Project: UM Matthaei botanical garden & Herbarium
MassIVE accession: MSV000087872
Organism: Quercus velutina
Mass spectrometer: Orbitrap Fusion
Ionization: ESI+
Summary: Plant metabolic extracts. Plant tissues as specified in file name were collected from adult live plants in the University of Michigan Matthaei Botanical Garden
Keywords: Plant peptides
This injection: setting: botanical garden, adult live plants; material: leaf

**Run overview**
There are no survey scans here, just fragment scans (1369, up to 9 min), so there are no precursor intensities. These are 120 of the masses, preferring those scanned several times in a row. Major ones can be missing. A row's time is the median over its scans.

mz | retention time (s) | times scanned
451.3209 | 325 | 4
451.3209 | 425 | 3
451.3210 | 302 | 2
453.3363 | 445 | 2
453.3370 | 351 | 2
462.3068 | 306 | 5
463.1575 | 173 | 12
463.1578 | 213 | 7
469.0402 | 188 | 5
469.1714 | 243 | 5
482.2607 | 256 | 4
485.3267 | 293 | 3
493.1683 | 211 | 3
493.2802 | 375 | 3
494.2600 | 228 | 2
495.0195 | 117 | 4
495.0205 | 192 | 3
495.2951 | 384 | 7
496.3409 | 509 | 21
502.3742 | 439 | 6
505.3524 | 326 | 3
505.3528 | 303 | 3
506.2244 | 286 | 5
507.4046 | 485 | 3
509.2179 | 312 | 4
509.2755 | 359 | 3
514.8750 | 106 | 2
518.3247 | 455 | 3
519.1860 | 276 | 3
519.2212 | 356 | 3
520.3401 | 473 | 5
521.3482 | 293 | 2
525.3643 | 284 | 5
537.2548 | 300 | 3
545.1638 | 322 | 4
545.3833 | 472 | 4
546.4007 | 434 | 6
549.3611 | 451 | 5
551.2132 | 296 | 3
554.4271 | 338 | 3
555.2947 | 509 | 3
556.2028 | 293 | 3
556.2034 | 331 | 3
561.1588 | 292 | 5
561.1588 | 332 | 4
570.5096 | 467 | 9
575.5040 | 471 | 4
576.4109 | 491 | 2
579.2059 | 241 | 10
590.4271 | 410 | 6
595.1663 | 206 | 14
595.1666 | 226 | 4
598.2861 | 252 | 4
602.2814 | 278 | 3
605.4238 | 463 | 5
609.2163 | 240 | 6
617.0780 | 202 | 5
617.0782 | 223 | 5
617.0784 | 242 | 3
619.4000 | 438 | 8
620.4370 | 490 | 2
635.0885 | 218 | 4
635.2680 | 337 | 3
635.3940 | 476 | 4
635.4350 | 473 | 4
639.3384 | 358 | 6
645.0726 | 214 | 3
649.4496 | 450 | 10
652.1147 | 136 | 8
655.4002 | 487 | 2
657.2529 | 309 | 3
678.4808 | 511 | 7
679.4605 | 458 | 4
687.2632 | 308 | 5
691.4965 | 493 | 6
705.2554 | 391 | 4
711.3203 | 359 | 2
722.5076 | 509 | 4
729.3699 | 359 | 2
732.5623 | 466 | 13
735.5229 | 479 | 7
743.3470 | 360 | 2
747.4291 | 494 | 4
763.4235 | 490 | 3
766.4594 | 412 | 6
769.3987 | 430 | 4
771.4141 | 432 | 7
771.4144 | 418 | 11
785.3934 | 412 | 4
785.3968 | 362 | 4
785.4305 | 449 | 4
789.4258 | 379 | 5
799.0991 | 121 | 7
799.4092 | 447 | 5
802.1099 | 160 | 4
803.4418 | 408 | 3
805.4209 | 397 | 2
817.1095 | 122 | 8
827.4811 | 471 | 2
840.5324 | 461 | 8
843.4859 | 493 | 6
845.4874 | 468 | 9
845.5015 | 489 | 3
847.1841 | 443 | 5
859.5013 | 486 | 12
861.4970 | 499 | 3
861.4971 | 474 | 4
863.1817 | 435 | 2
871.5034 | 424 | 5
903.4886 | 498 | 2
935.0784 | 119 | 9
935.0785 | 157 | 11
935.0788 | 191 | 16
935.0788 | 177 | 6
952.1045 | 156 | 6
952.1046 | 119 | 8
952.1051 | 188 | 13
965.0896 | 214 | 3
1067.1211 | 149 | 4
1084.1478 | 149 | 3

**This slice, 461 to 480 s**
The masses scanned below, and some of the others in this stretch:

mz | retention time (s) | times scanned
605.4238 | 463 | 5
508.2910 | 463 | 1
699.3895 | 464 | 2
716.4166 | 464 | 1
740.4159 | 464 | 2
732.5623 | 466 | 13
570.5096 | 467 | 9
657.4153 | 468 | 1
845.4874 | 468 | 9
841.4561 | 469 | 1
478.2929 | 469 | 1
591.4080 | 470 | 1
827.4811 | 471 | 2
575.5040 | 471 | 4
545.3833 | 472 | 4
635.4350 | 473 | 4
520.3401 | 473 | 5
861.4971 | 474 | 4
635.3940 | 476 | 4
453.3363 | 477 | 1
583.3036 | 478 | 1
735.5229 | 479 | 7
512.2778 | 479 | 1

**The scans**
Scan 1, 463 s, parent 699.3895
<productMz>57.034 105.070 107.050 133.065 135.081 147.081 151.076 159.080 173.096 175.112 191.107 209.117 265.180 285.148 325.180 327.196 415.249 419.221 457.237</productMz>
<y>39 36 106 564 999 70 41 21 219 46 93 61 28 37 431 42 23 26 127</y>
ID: [M+H]+ of C43H54O8; a weak lead is CCCCOCC(O)COc1ccc(C(C)(C)c2ccc(OCC(O)COc3ccc(C(C)(C)c4ccc(OCC5CO5)cc4)cc3)cc2)cc1 or something close to it. Likely class: Benzene and substituted derivatives.
Structure candidates for C43H54O8 [M+H]+, most likely first: 40% CCCCOCC(O)COc1ccc(C(C)(C)c2ccc(OCC(O)COc3ccc(C(C)(C)c4ccc(OCC5CO5)cc4)cc3)cc2)cc1 | 12% CC(C)COCC(O)COc1ccc(C(C)(C)c2ccc(OCC(O)COc3ccc(C(C)(C)c4ccc(OCC5CO5)cc4)cc3)cc2)cc1 | 48% none of these
Assigned peaks: 107.050: C7H7O+ | 133.065: C9H9O+ | 135.081: C9H11O+ | 147.081: C10H11O+ | 151.076: C9H11O2+ | 173.096: C12H13O+ | 175.112: C12H15O+ | 191.107: C12H15O2+ | 209.117: C12H17O3+ | 325.180: C21H25O3+ | 327.196: C21H27O3+ | 457.237: C30H33O4+

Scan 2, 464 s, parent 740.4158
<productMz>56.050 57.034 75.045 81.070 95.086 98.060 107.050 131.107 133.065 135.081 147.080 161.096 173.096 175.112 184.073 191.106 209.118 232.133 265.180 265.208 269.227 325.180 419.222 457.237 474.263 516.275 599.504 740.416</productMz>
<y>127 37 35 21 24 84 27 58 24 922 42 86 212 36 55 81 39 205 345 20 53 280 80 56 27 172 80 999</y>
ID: Best ion formula, uncertain: C45H58NO8+.
Assigned peaks: 56.050: C3H6N+ | 57.034: C3H5O+ | 98.060: C5H8NO+ | 131.107: C7H15O2+ | 135.081: C9H11O+ | 147.080: C10H11O+ | 161.096: C11H13O+ | 173.096: C12H13O+ | 191.106: C12H15O2+ | 209.118: C12H17O3+ | 232.133: C14H18NO2+ | 265.180: C16H25O3+ | 269.227: C20H29+ | 325.180: C21H25O3+ | 419.222: C27H31O4+ | 457.237: C30H33O4+ | 516.275: C32H38NO5+ | 740.416: C45H58NO8+ precursor

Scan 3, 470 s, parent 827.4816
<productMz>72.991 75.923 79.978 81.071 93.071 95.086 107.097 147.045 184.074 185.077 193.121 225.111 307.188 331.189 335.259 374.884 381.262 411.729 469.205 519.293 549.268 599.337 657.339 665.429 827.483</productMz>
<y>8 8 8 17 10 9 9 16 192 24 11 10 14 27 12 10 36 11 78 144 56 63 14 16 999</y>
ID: Fragments with one fitting formula: 93.071 C7H9+, 81.071 C6H9+.

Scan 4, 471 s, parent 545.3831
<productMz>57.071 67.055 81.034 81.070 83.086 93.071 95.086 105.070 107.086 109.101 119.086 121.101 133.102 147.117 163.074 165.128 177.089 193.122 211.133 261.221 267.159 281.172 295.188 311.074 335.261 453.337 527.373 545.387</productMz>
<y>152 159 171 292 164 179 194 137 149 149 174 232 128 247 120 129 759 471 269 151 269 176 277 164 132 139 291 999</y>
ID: Composition C33H53O6+; not identified further.
Assigned peaks: 57.071: C4H9+ | 67.055: C5H7+ | 81.034: C5H5O+ | 81.070: C6H9+ | 83.086: C6H11+ | 93.071: C7H9+ | 95.086: C7H11+ | 105.070: C8H9+ | 107.086: C8H11+ | 109.101: C8H13+ | 119.086: C9H11+ | 121.101: C9H13+ | 133.102: C10H13+ | 147.117: C11H15+ | 165.128: C11H17O+ | 193.122: C12H17O2+ | 211.133: C12H19O3+ | 261.221: C18H29O+ | 267.159: C15H23O4+ | 453.337: C30H45O3+ (C3H8O3 lost) | 527.373: C33H51O5+ (H2O lost) | 545.387: C33H53O6+ precursor

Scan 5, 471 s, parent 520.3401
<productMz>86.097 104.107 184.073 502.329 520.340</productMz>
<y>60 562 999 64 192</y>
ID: lysophosphatidylcholine; LPC 18:2; C26H50NO7P; [M+H]+. Double-bond position and branching are not determined.
Assigned peaks: 86.097: C5H12N+ | 104.107: C5H14NO+ | 184.073: C5H15NO4P+ | 502.329: C26H49NO6P+ (H2O lost) | 520.340: C26H51NO7P+ precursor

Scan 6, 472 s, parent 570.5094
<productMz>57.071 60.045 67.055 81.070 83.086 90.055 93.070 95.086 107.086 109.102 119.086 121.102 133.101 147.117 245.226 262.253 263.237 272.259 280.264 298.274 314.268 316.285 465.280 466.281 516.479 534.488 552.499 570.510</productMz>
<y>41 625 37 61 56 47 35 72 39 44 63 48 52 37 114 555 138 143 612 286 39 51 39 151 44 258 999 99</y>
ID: Composition C34H68NO5+; not identified further.
Assigned peaks: 57.071: C4H9+ | 60.045: C2H6NO+ | 81.070: C6H9+ | 83.086: C6H11+ | 90.055: C3H8NO2+ | 95.086: C7H11+ | 109.102: C8H13+ | 119.086: C9H11+ | 121.102: C9H13+ | 133.101: C10H13+ | 245.226: C18H29+ | 262.253: C18H32N+ | 263.237: C18H31O+ | 272.259: C16H34NO2+ | 280.264: C18H34NO+ | 298.274: C18H36NO2+ | 316.285: C18H38NO3+ | 516.479: C34H62NO2+ (3 H2O lost) | 534.488: C34H64NO3+ (2 H2O lost) | 552.499: C34H66NO4+ (H2O lost) | 570.510: C34H68NO5+ precursor

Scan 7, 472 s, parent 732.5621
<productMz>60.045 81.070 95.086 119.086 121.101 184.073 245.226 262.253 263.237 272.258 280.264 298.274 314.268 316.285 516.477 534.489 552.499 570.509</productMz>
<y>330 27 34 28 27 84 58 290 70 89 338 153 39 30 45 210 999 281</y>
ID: Ion C40H78NO10+, likely [M+H]+ of C40H77NO10; structure open.
Assigned peaks: 60.045: C2H6NO+ | 245.226: C18H29+ | 262.253: C18H32N+ | 263.237: C18H31O+ | 272.258: C16H34NO2+ | 280.264: C18H34NO+ | 298.274: C18H36NO2+ | 534.489: C34H64NO3+ (C6H14O7 lost) | 552.499: C34H66NO4+ (C6H12O6 lost) | 570.509: C34H68NO5+ (C6H10O5 lost)

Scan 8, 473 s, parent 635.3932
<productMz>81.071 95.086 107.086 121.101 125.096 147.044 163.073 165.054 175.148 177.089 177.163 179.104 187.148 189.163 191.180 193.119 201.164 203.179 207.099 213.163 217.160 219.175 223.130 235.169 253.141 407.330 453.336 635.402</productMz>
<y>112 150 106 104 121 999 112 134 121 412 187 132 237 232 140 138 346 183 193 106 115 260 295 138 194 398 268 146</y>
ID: Ion C39H55O7+, likely [M+H]+ of C39H54O7; structure open.
Assigned peaks: 81.071: C6H9+ | 95.086: C7H11+ | 107.086: C8H11+ | 121.101: C9H13+ | 125.096: C8H13O+ | 147.044: C9H7O2+ | 165.054: C9H9O3+ | 175.148: C13H19+ | 177.163: C13H21+ | 187.148: C14H19+ | 189.163: C14H21+ | 191.180: C14H23+ | 201.164: C15H21+ | 203.179: C15H23+ | 213.163: C16H21+ | 217.160: C15H21O+ | 219.175: C15H23O+ | 235.169: C15H23O2+ | 407.330: C29H43O+ | 453.336: C30H45O3+ (C9H10O4 lost) | 635.402: C39H55O7+ precursor

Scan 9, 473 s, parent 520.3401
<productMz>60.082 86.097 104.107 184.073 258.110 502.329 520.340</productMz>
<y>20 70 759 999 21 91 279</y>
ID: Fragments are those of a lysophosphatidylcholine. Mass fits LPC 18:2, C26H50NO7P, as [M+H]+.
Assigned peaks: 86.097: C5H12N+ | 104.107: C5H14NO+ | 184.073: C5H15NO4P+ | 502.329: C26H49NO6P+ (H2O lost) | 520.340: C26H51NO7P+ precursor

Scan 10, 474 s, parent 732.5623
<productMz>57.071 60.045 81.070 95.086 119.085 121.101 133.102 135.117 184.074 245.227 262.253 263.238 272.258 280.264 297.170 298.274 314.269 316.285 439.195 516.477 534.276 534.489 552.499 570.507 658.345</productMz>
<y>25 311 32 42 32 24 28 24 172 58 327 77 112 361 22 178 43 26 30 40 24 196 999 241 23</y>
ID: Ion C40H78NO10+, likely [M+H]+ of C40H77NO10; structure open.
Assigned peaks: 60.045: C2H6NO+ | 95.086: C7H11+ | 245.227: C18H29+ | 262.253: C18H32N+ | 263.238: C18H31O+ | 272.258: C16H34NO2+ | 280.264: C18H34NO+ | 298.274: C18H36NO2+ | 314.269: C18H36NO3+ | 534.489: C34H64NO3+ (C6H14O7 lost) | 552.499: C34H66NO4+ (C6H12O6 lost) | 570.507: C34H68NO5+ (C6H10O5 lost)

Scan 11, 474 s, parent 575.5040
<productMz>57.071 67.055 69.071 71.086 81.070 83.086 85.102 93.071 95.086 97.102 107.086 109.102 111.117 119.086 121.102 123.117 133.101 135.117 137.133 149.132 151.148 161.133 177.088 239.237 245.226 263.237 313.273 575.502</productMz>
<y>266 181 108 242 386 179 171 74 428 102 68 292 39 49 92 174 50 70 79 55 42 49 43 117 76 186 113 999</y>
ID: Ion C37H67O4+, likely [M+H-H2O]+ of C37H68O5; structure open.
Assigned peaks: 57.071: C4H9+ | 67.055: C5H7+ | 69.071: C5H9+ | 71.086: C5H11+ | 81.070: C6H9+ | 83.086: C6H11+ | 85.102: C6H13+ | 93.071: C7H9+ | 95.086: C7H11+ | 97.102: C7H13+ | 107.086: C8H11+ | 109.102: C8H13+ | 111.117: C8H15+ | 119.086: C9H11+ | 121.102: C9H13+ | 123.117: C9H15+ | 133.101: C10H13+ | 135.117: C10H15+ | 137.133: C10H17+ | 149.132: C11H17+ | 151.148: C11H19+ | 161.133: C12H17+ | 239.237: C16H31O+ | 245.226: C18H29+ | 263.237: C18H31O+ | 313.273: C19H37O3+ | 575.502: C37H67O4+ precursor

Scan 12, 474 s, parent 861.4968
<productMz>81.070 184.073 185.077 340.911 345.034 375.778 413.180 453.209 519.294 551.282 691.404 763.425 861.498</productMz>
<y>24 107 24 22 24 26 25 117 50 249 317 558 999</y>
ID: Ion C45H74NaO14+, likely [M+Na]+ of C45H74O14; structure open.
Assigned peaks: 81.070: C6H9+ | 551.282: C27H44NaO10+ | 861.498: C45H74NaO14+ precursor

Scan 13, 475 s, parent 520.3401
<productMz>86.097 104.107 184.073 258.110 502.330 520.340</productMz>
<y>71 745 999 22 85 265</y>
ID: lysophosphatidylcholine; LPC 18:2; C26H50NO7P; [M+H]+.
Assigned peaks: 86.097: C5H12N+ | 104.107: C5H14NO+ | 184.073: C5H15NO4P+ | 502.330: C26H49NO6P+ (H2O lost) | 520.340: C26H51NO7P+ precursor

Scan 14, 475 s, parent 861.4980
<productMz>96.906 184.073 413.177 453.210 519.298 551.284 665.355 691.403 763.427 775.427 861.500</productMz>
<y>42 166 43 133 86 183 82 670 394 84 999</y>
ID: Ion C45H74NaO14+, likely [M+Na]+ of C45H74O14; structure open.
Assigned peaks: 519.298: C29H43O8+ | 861.500: C45H74NaO14+ precursor

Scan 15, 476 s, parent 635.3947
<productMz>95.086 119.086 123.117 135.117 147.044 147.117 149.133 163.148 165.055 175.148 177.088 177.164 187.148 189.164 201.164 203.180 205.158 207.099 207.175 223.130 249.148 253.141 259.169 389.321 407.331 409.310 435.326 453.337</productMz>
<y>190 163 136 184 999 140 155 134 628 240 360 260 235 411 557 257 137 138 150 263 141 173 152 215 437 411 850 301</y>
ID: Ion C39H55O7+, likely [M+H]+ of C39H54O7; structure open.
Assigned peaks: 95.086: C7H11+ | 119.086: C9H11+ | 123.117: C9H15+ | 135.117: C10H15+ | 147.044: C9H7O2+ | 147.117: C11H15+ | 149.133: C11H17+ | 163.148: C12H19+ | 165.055: C9H9O3+ | 175.148: C13H19+ | 177.164: C13H21+ | 187.148: C14H19+ | 189.164: C14H21+ | 201.164: C15H21+ | 203.180: C15H23+ | 205.158: C14H21O+ | 207.175: C14H23O+ | 249.148: C15H21O3+ | 259.169: C17H23O2+ | 389.321: C29H41+ | 407.331: C29H43O+ | 409.310: C28H41O2+ | 435.326: C30H43O2+ | 453.337: C30H45O3+ (C9H10O4 lost)

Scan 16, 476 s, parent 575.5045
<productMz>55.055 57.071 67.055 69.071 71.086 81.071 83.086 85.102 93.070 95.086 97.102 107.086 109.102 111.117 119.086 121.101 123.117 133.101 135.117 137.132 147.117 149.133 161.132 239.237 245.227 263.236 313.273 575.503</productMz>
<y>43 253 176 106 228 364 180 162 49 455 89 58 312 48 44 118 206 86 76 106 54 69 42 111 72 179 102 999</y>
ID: Ion C37H67O4+, likely [M+H-H2O]+ of C37H68O5; structure open.
Assigned peaks: 55.055: C4H7+ | 57.071: C4H9+ | 67.055: C5H7+ | 69.071: C5H9+ | 71.086: C5H11+ | 81.071: C6H9+ | 83.086: C6H11+ | 85.102: C6H13+ | 93.070: C7H9+ | 95.086: C7H11+ | 97.102: C7H13+ | 107.086: C8H11+ | 109.102: C8H13+ | 111.117: C8H15+ | 119.086: C9H11+ | 121.101: C9H13+ | 123.117: C9H15+ | 133.101: C10H13+ | 135.117: C10H15+ | 137.132: C10H17+ | 147.117: C11H15+ | 149.133: C11H17+ | 161.132: C12H17+ | 239.237: C16H31O+ | 245.227: C18H29+ | 263.236: C18H31O+ | 313.273: C19H37O3+ | 575.503: C37H67O4+ precursor

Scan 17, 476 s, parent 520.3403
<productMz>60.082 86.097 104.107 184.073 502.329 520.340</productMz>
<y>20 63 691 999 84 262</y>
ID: [M+H]+ of LPC 18:2, C26H50NO7P (rule-based lipid annotation).
Assigned peaks: 86.097: C5H12N+ | 104.107: C5H14NO+ | 184.073: C5H15NO4P+ | 502.329: C26H49NO6P+ (H2O lost) | 520.340: C26H51NO7P+ precursor

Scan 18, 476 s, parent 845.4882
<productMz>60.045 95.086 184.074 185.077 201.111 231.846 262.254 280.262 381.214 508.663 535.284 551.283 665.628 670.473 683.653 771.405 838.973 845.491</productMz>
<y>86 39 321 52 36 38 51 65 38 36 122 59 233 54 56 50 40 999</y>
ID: Fragments with one fitting formula: 95.086 C7H11+, 60.045 C2H6NO+.

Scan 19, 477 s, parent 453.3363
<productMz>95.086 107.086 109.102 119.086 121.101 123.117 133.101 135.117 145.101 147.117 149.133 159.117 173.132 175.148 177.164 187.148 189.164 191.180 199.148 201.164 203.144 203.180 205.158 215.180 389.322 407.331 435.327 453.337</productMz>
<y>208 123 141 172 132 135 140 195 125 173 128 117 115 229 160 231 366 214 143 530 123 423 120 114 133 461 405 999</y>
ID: Composition C30H45O3+; not identified further.
Assigned peaks: 95.086: C7H11+ | 107.086: C8H11+ | 109.102: C8H13+ | 119.086: C9H11+ | 121.101: C9H13+ | 123.117: C9H15+ | 133.101: C10H13+ | 135.117: C10H15+ | 145.101: C11H13+ | 147.117: C11H15+ | 149.133: C11H17+ | 159.117: C12H15+ | 173.132: C13H17+ | 175.148: C13H19+ | 177.164: C13H21+ | 187.148: C14H19+ | 189.164: C14H21+ | 191.180: C14H23+ | 199.148: C15H19+ | 201.164: C15H21+ | 203.144: C14H19O+ | 203.180: C15H23+ | 205.158: C14H21O+ | 215.180: C16H23+ | 389.322: C29H41+ (CH2O2 + H2O lost) | 407.331: C29H43O+ (CH2O2 lost) | 435.327: C30H43O2+ (H2O lost) | 453.337: C30H45O3+ precursor

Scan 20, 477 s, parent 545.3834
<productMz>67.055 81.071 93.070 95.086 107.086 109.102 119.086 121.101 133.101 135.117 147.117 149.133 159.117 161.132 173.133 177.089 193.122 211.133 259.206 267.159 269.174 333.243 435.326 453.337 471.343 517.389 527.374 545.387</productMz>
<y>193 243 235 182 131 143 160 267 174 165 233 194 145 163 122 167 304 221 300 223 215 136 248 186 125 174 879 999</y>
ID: Composition C33H53O6+; not identified further.
Assigned peaks: 67.055: C5H7+ | 81.071: C6H9+ | 93.070: C7H9+ | 95.086: C7H11+ | 107.086: C8H11+ | 109.102: C8H13+ | 119.086: C9H11+ | 121.101: C9H13+ | 133.101: C10H13+ | 135.117: C10H15+ | 147.117: C11H15+ | 149.133: C11H17+ | 159.117: C12H15+ | 161.132: C12H17+ | 173.133: C13H17+ | 193.122: C12H17O2+ | 211.133: C12H19O3+ | 259.206: C18H27O+ | 267.159: C15H23O4+ | 333.243: C21H33O3+ | 435.326: C30H43O2+ | 453.337: C30H45O3+ (C3H8O3 lost) | 517.389: C32H53O5+ (CO lost) | 527.374: C33H51O5+ (H2O lost) | 545.387: C33H53O6+ precursor

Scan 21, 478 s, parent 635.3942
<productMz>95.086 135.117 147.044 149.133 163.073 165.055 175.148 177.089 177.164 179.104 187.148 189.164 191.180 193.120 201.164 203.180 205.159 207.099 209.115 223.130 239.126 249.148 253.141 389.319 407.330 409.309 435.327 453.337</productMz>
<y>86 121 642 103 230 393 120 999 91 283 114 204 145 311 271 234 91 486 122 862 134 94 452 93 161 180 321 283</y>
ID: Composition C39H55O7+; not identified further. A better scan would help confirm this. Much of the strong signal is not assigned to this ion.

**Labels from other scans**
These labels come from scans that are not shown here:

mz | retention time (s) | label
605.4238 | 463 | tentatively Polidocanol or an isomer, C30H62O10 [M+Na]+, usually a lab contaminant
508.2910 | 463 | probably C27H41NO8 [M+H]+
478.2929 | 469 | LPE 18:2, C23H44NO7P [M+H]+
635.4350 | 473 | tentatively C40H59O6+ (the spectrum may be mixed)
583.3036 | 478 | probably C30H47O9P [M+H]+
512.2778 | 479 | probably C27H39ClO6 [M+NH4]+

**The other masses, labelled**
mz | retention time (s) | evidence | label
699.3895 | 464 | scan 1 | tentatively CCCCOCC(O)COc1ccc(C(C)(C)c2ccc(OCC(O)COc3ccc(C(C)(C)c4ccc(OCC5CO5)cc4)cc3)cc2)cc1 or an isomer, C43H54O8 [M+H]+
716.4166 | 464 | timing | probably [M+NH4]+ of the molecule that gives 699.3895 (C43H54O8)
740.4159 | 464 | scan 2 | tentatively C45H58NO8+
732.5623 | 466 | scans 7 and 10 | probably C40H77NO10 [M+H]+
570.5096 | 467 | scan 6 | C34H68NO5+
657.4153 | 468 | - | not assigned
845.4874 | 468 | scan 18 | not assigned
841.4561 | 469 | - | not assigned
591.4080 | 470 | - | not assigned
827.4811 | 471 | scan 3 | not assigned
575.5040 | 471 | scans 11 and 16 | probably C37H68O5 [M+H-H2O]+
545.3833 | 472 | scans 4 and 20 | C33H53O6+
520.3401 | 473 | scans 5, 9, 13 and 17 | LPC 18:2, C26H50NO7P [M+H]+
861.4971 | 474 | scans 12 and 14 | probably C45H74O14 [M+Na]+
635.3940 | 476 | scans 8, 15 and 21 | probably C39H54O7 [M+H]+
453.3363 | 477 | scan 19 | C30H45O3+
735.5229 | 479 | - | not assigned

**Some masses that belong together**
- At 464 s, 2 masses probably come from one molecule, tentatively CCCCOCC(O)COc1ccc(C(C)(C)c2ccc(OCC(O)COc3ccc(C(C)(C)c4ccc(OCC5CO5)cc4)cc3)cc2)cc1 or an isomer (C43H54O8): 699.3895 [M+H]+ and 716.4166 [M+NH4]+.